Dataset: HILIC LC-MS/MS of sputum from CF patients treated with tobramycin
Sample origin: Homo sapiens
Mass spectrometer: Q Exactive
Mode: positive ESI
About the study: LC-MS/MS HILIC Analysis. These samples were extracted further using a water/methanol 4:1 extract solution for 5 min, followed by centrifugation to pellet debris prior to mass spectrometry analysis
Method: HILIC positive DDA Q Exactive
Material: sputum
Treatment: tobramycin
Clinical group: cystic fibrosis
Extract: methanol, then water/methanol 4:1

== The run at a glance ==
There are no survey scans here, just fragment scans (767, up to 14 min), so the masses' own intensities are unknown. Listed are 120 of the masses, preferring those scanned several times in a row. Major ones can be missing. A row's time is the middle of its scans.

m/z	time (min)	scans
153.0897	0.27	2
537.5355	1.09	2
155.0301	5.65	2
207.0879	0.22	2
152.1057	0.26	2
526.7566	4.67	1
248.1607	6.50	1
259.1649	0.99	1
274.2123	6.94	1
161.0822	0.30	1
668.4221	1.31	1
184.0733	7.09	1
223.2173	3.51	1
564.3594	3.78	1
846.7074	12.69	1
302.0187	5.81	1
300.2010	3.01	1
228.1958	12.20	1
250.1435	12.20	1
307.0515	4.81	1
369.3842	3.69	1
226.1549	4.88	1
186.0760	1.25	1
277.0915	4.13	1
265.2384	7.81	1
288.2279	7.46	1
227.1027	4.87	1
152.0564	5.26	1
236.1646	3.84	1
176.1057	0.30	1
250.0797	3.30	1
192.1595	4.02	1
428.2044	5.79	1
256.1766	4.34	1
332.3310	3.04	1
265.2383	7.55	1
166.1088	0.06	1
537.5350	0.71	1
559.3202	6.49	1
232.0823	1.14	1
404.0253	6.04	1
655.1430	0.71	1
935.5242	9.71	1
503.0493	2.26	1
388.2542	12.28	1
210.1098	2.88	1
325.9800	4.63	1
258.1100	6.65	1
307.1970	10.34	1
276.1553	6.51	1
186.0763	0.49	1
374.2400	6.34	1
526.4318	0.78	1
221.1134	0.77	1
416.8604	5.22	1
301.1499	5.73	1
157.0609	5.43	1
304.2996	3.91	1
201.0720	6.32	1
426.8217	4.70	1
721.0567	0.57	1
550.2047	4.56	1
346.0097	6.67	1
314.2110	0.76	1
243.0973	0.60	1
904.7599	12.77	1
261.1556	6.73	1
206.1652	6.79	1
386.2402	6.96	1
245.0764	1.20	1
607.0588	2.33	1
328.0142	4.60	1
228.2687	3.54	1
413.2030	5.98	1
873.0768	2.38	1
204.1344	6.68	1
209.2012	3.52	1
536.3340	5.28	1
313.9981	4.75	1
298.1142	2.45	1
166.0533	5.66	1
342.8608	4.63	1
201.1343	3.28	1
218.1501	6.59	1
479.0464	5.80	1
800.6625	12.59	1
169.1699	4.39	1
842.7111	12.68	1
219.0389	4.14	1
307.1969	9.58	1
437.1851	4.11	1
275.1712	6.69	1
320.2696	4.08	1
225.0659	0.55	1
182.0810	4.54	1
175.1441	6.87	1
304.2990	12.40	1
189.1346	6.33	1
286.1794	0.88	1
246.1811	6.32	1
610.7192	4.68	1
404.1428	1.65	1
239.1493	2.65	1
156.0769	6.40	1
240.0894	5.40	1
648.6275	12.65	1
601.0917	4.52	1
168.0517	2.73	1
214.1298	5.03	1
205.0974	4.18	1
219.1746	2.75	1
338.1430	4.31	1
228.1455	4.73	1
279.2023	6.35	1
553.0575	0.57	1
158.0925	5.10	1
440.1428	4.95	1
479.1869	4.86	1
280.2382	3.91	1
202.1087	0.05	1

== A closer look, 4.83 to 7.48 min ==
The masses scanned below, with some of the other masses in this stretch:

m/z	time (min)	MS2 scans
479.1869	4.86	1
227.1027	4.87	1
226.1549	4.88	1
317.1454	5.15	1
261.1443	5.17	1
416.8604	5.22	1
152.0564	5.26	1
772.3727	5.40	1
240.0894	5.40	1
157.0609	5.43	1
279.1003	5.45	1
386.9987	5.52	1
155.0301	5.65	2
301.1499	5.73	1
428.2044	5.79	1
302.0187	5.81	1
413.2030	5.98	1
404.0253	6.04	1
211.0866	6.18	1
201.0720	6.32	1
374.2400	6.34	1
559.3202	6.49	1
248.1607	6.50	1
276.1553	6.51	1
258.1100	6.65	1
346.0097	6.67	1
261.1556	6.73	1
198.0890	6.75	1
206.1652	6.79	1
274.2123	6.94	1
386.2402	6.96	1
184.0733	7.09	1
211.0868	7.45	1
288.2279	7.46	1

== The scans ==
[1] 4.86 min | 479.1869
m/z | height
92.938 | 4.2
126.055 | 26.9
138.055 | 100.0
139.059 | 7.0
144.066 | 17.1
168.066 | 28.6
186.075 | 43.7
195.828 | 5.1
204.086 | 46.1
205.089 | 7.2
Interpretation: [M+H-H2O]+ of C19H32N2O13; probably (NAG)(NAM)-None, CC(=O)NC1C(OC2C(CO)OC(O)C(NC(C)=O)C2OC(C)C(=O)O)OC(CO)C(O)C1O or a near isomer. (p = 0.81).
Peaks: 204.086: C8H14NO5+ | 186.075: C8H12NO4+ | 168.066: C8H10NO3+ | 144.066: C6H10NO3+ | 138.055: C7H8NO2+ | 126.055: C6H8NO2+
Chance of each structure: 0.48 (NAG)(NAM)-None, CC(=O)NC1C(OC2C(CO)OC(O)C(NC(C)=O)C2OC(C)C(=O)O)OC(CO)C(O)C1O as [M+H-H2O]+ | 0.07 (NAG)(anNAM)-None, CC(=O)NC1C(OC2C3COC(O3)C(NC(C)=O)C2OC(C)C(=O)O)OC(CO)C(O)C1O as [M+H]+ | 0.07 beta-MurNAc-(1->4)-GlcpNAc, CC(=O)NC1C(O)OC(CO)C(OC2OC(CO)C(O)C(OC(C)C(=O)O)C2NC(C)=O)C1O as [M+H-H2O]+ | 0.03 CC(=O)NC1C(OC(=O)C(C)OC2C(O)C(CO)OC(O)C2NC(C)=O)OC(CO)C(O)C1O as [M+H-H2O]+ | 0.35 something else

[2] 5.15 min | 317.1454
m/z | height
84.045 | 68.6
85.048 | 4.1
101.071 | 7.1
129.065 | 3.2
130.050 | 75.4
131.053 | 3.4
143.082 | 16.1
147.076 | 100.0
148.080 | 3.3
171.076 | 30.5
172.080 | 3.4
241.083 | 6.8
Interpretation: [M+H]+ of C12H20N4O6; a weak lead is CC(=O)NC(CCC(N)=O)C(=O)NC(CCC(N)=O)C(=O)O or something close to it. (p = 0.52).
Peaks: 241.083: C10H13N2O5+ | 171.076: C7H11N2O3+ | 147.076: C5H11N2O3+ | 143.082: C6H11N2O2+ | 130.050: C5H8NO3+ | 101.071: C4H9N2O+ | 84.045: C4H6NO+

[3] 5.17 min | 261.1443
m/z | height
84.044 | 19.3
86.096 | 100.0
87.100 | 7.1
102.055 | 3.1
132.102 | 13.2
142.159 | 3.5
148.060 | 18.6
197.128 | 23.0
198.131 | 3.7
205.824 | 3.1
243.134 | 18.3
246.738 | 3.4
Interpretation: C11H21N2O5+; most likely C11H20N2O5 as [M+H]+. No structure assigned. (p = 0.96). Class: Carboxylic acids and derivatives.
Peaks: 243.134: C11H19N2O4+ | 197.128: C10H17N2O2+ | 148.060: C5H10NO4+ | 132.102: C6H14NO2+ | 86.096: C5H12N+ | 84.044: C4H6NO+
Chance of each structure for C11H20N2O5 [M+H]+: 0.19 Glu-Leu, CC(C)CC(NC(=O)C(N)CCC(=O)O)C(=O)O | 0.10 glutamylisoleucine, CCC(C)C(NC(=O)C(N)CCC(=O)O)C(=O)O | 0.71 something else

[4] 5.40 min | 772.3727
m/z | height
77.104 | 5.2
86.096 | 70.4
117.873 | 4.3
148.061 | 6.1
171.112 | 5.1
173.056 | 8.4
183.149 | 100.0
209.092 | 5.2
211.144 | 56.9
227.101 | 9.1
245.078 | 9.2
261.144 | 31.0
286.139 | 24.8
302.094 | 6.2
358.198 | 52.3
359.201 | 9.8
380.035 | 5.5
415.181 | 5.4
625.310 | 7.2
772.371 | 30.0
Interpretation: C33H54N7O14+; most likely C33H53N7O14 as [M+H]+. No structure assigned. (p = 0.92).
Peaks: 772.371: C33H54N7O14+ (precursor) | 625.310: C29H45N4O11+ | 302.094: C6H16N5O9+ | 286.139: C12H20N3O5+ | 261.144: C11H21N2O5+ | 245.078: C10H9N6O2+ | 211.144: C11H19N2O2+ | 209.092: C10H13N2O3+ | 183.149: C10H19N2O+ | 173.056: C6H9N2O4+ | 171.112: C8H15N2O2+ | 86.096: C5H12N+

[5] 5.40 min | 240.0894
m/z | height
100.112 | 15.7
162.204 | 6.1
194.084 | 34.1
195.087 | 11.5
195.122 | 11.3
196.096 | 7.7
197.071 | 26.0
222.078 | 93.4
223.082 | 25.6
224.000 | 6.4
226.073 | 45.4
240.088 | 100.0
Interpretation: Neutral losses: H2O to 222.078, CH2O2 to 194.084. Fragments with one fitting formula: 100.112 C6H14N+.

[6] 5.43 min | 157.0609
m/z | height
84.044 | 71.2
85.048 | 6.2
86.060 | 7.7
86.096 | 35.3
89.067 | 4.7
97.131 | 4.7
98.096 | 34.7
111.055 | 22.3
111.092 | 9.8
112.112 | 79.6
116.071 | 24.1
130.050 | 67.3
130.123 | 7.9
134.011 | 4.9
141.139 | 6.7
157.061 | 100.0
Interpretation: Composition C6H9N2O3+; not identified further.

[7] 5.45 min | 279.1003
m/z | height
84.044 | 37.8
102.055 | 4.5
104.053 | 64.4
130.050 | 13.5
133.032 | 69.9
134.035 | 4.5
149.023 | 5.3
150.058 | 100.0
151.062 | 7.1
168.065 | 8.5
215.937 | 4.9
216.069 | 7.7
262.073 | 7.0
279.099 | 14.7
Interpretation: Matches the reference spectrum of gamma-Glutamylmethionine. Formula C10H18N2O5S, ion [M+H]+, structure CSCCC(N=C(O)CCC(N)C(=O)O)C(=O)O.
Peaks: 279.099: C10H19N2O5S+ (precursor) | 216.069: C9H14NO3S+ | 168.065: C8H10NO3+ | 150.058: C5H12NO2S+ | 133.032: C5H9O2S+ | 130.050: C5H8NO3+ | 104.053: C4H10NS+ | 102.055: C4H8NO2+ | 84.044: C4H6NO+

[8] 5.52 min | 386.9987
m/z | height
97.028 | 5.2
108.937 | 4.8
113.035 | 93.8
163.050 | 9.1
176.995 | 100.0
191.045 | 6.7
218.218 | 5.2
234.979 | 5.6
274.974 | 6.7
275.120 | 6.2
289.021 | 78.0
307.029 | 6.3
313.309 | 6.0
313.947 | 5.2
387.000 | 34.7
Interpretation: C9H13N2O11P2+; most likely C9H12N2O11P2 as [M+H]+. No structure assigned. (p = 0.95).
Peaks: 387.000: C9H13N2O11P2+ (precursor) | 313.947: C6H6NO10P2+ | 191.045: C9H7N2O3+ | 176.995: C5H6O5P+ | 163.050: C8H7N2O2+ | 113.035: C4H5N2O2+ | 97.028: C5H5O2+

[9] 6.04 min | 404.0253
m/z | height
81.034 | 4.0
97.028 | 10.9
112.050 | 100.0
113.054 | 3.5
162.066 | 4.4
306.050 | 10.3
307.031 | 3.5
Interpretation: Likely Cytidine 5'-diphosphate, N=c1ccn(C2OC(COP(=O)(O)OP(=O)(O)O)C(O)C2O)c(O)n1 (C9H15N3O11P2, [M+H]+). (p = 0.87).
Peaks: 306.050: C9H13N3O7P+ | 162.066: C8H8N3O+ | 112.050: C4H6N3O+ | 97.028: C5H5O2+
Chance of each structure for C9H15N3O11P2 [M+H]+: 0.87 Cytidine 5'-diphosphate, N=c1ccn(C2OC(COP(=O)(O)OP(=O)(O)O)C(O)C2O)c(O)n1 | 0.05 O=c1nccc(NC2OC(COP(=O)(O)OP(=O)(O)O)C(O)C2O)[nH]1 | 0.08 something else

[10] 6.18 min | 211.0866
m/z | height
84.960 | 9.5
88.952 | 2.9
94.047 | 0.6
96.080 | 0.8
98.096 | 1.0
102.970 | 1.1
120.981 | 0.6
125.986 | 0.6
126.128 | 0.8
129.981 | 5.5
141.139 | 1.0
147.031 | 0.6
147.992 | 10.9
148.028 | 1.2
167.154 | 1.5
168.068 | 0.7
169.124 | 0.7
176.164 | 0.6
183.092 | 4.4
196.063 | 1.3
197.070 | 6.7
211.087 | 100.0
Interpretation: Ion formula probably C13H11N2O+. The call may need more than this one scan.

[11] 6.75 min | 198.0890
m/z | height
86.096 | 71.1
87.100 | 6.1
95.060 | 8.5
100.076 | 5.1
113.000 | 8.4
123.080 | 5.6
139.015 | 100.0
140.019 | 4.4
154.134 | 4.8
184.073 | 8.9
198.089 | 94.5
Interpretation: Composition C6H17NO4P+; not identified further. (p = 1.00).
Peaks: 198.089: C6H17NO4P+ (precursor) | 184.073: C5H15NO4P+ | 139.015: C3H8O4P+ | 113.000: CH6O4P+ | 100.076: C5H10NO+ | 86.096: C5H12N+

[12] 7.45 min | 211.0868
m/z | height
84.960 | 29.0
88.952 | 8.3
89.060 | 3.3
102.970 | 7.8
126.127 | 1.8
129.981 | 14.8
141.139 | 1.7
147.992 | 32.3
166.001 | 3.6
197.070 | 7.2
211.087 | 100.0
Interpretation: Not annotated.

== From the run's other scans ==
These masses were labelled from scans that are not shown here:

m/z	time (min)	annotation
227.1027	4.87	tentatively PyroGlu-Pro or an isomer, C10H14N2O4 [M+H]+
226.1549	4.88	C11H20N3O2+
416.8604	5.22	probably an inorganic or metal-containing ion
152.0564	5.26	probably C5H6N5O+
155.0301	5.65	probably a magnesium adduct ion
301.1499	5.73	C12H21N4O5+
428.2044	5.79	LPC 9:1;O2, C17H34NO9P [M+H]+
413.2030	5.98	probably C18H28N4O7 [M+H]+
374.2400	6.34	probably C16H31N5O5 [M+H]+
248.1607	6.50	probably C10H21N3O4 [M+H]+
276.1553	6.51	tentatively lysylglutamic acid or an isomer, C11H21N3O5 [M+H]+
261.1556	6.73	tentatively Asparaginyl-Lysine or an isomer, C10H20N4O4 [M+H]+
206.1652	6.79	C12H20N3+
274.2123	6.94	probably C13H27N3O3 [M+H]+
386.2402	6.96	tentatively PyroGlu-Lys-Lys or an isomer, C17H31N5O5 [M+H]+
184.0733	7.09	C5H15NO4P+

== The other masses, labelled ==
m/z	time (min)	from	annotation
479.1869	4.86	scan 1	likely (NAG)(NAM)-None or an isomer, C19H32N2O13 [M+H-H2O]+
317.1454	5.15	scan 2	tentatively CC(=O)NC(CCC(N)=O)C(=O)NC(CCC(N)=O)C(=O)O or an isomer, C12H20N4O6 [M+H]+
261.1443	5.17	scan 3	probably C11H20N2O5 [M+H]+
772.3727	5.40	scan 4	probably C33H53N7O14 [M+H]+
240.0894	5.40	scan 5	not assigned
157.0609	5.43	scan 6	probably C6H9N2O3+
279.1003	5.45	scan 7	putatively gamma-Glutamylmethionine, C10H18N2O5S [M+H]+
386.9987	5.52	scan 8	probably C9H12N2O11P2 [M+H]+
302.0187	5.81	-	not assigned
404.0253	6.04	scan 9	likely Cytidine 5'-diphosphate, C9H15N3O11P2 [M+H]+
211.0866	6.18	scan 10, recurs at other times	tentatively C13H11N2O+ (perhaps background, or a peak's tail)
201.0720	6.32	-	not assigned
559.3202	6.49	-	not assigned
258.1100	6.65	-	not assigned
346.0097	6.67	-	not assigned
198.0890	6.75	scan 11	C6H17NO4P+
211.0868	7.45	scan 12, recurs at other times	not assigned (perhaps background, or a peak's tail)
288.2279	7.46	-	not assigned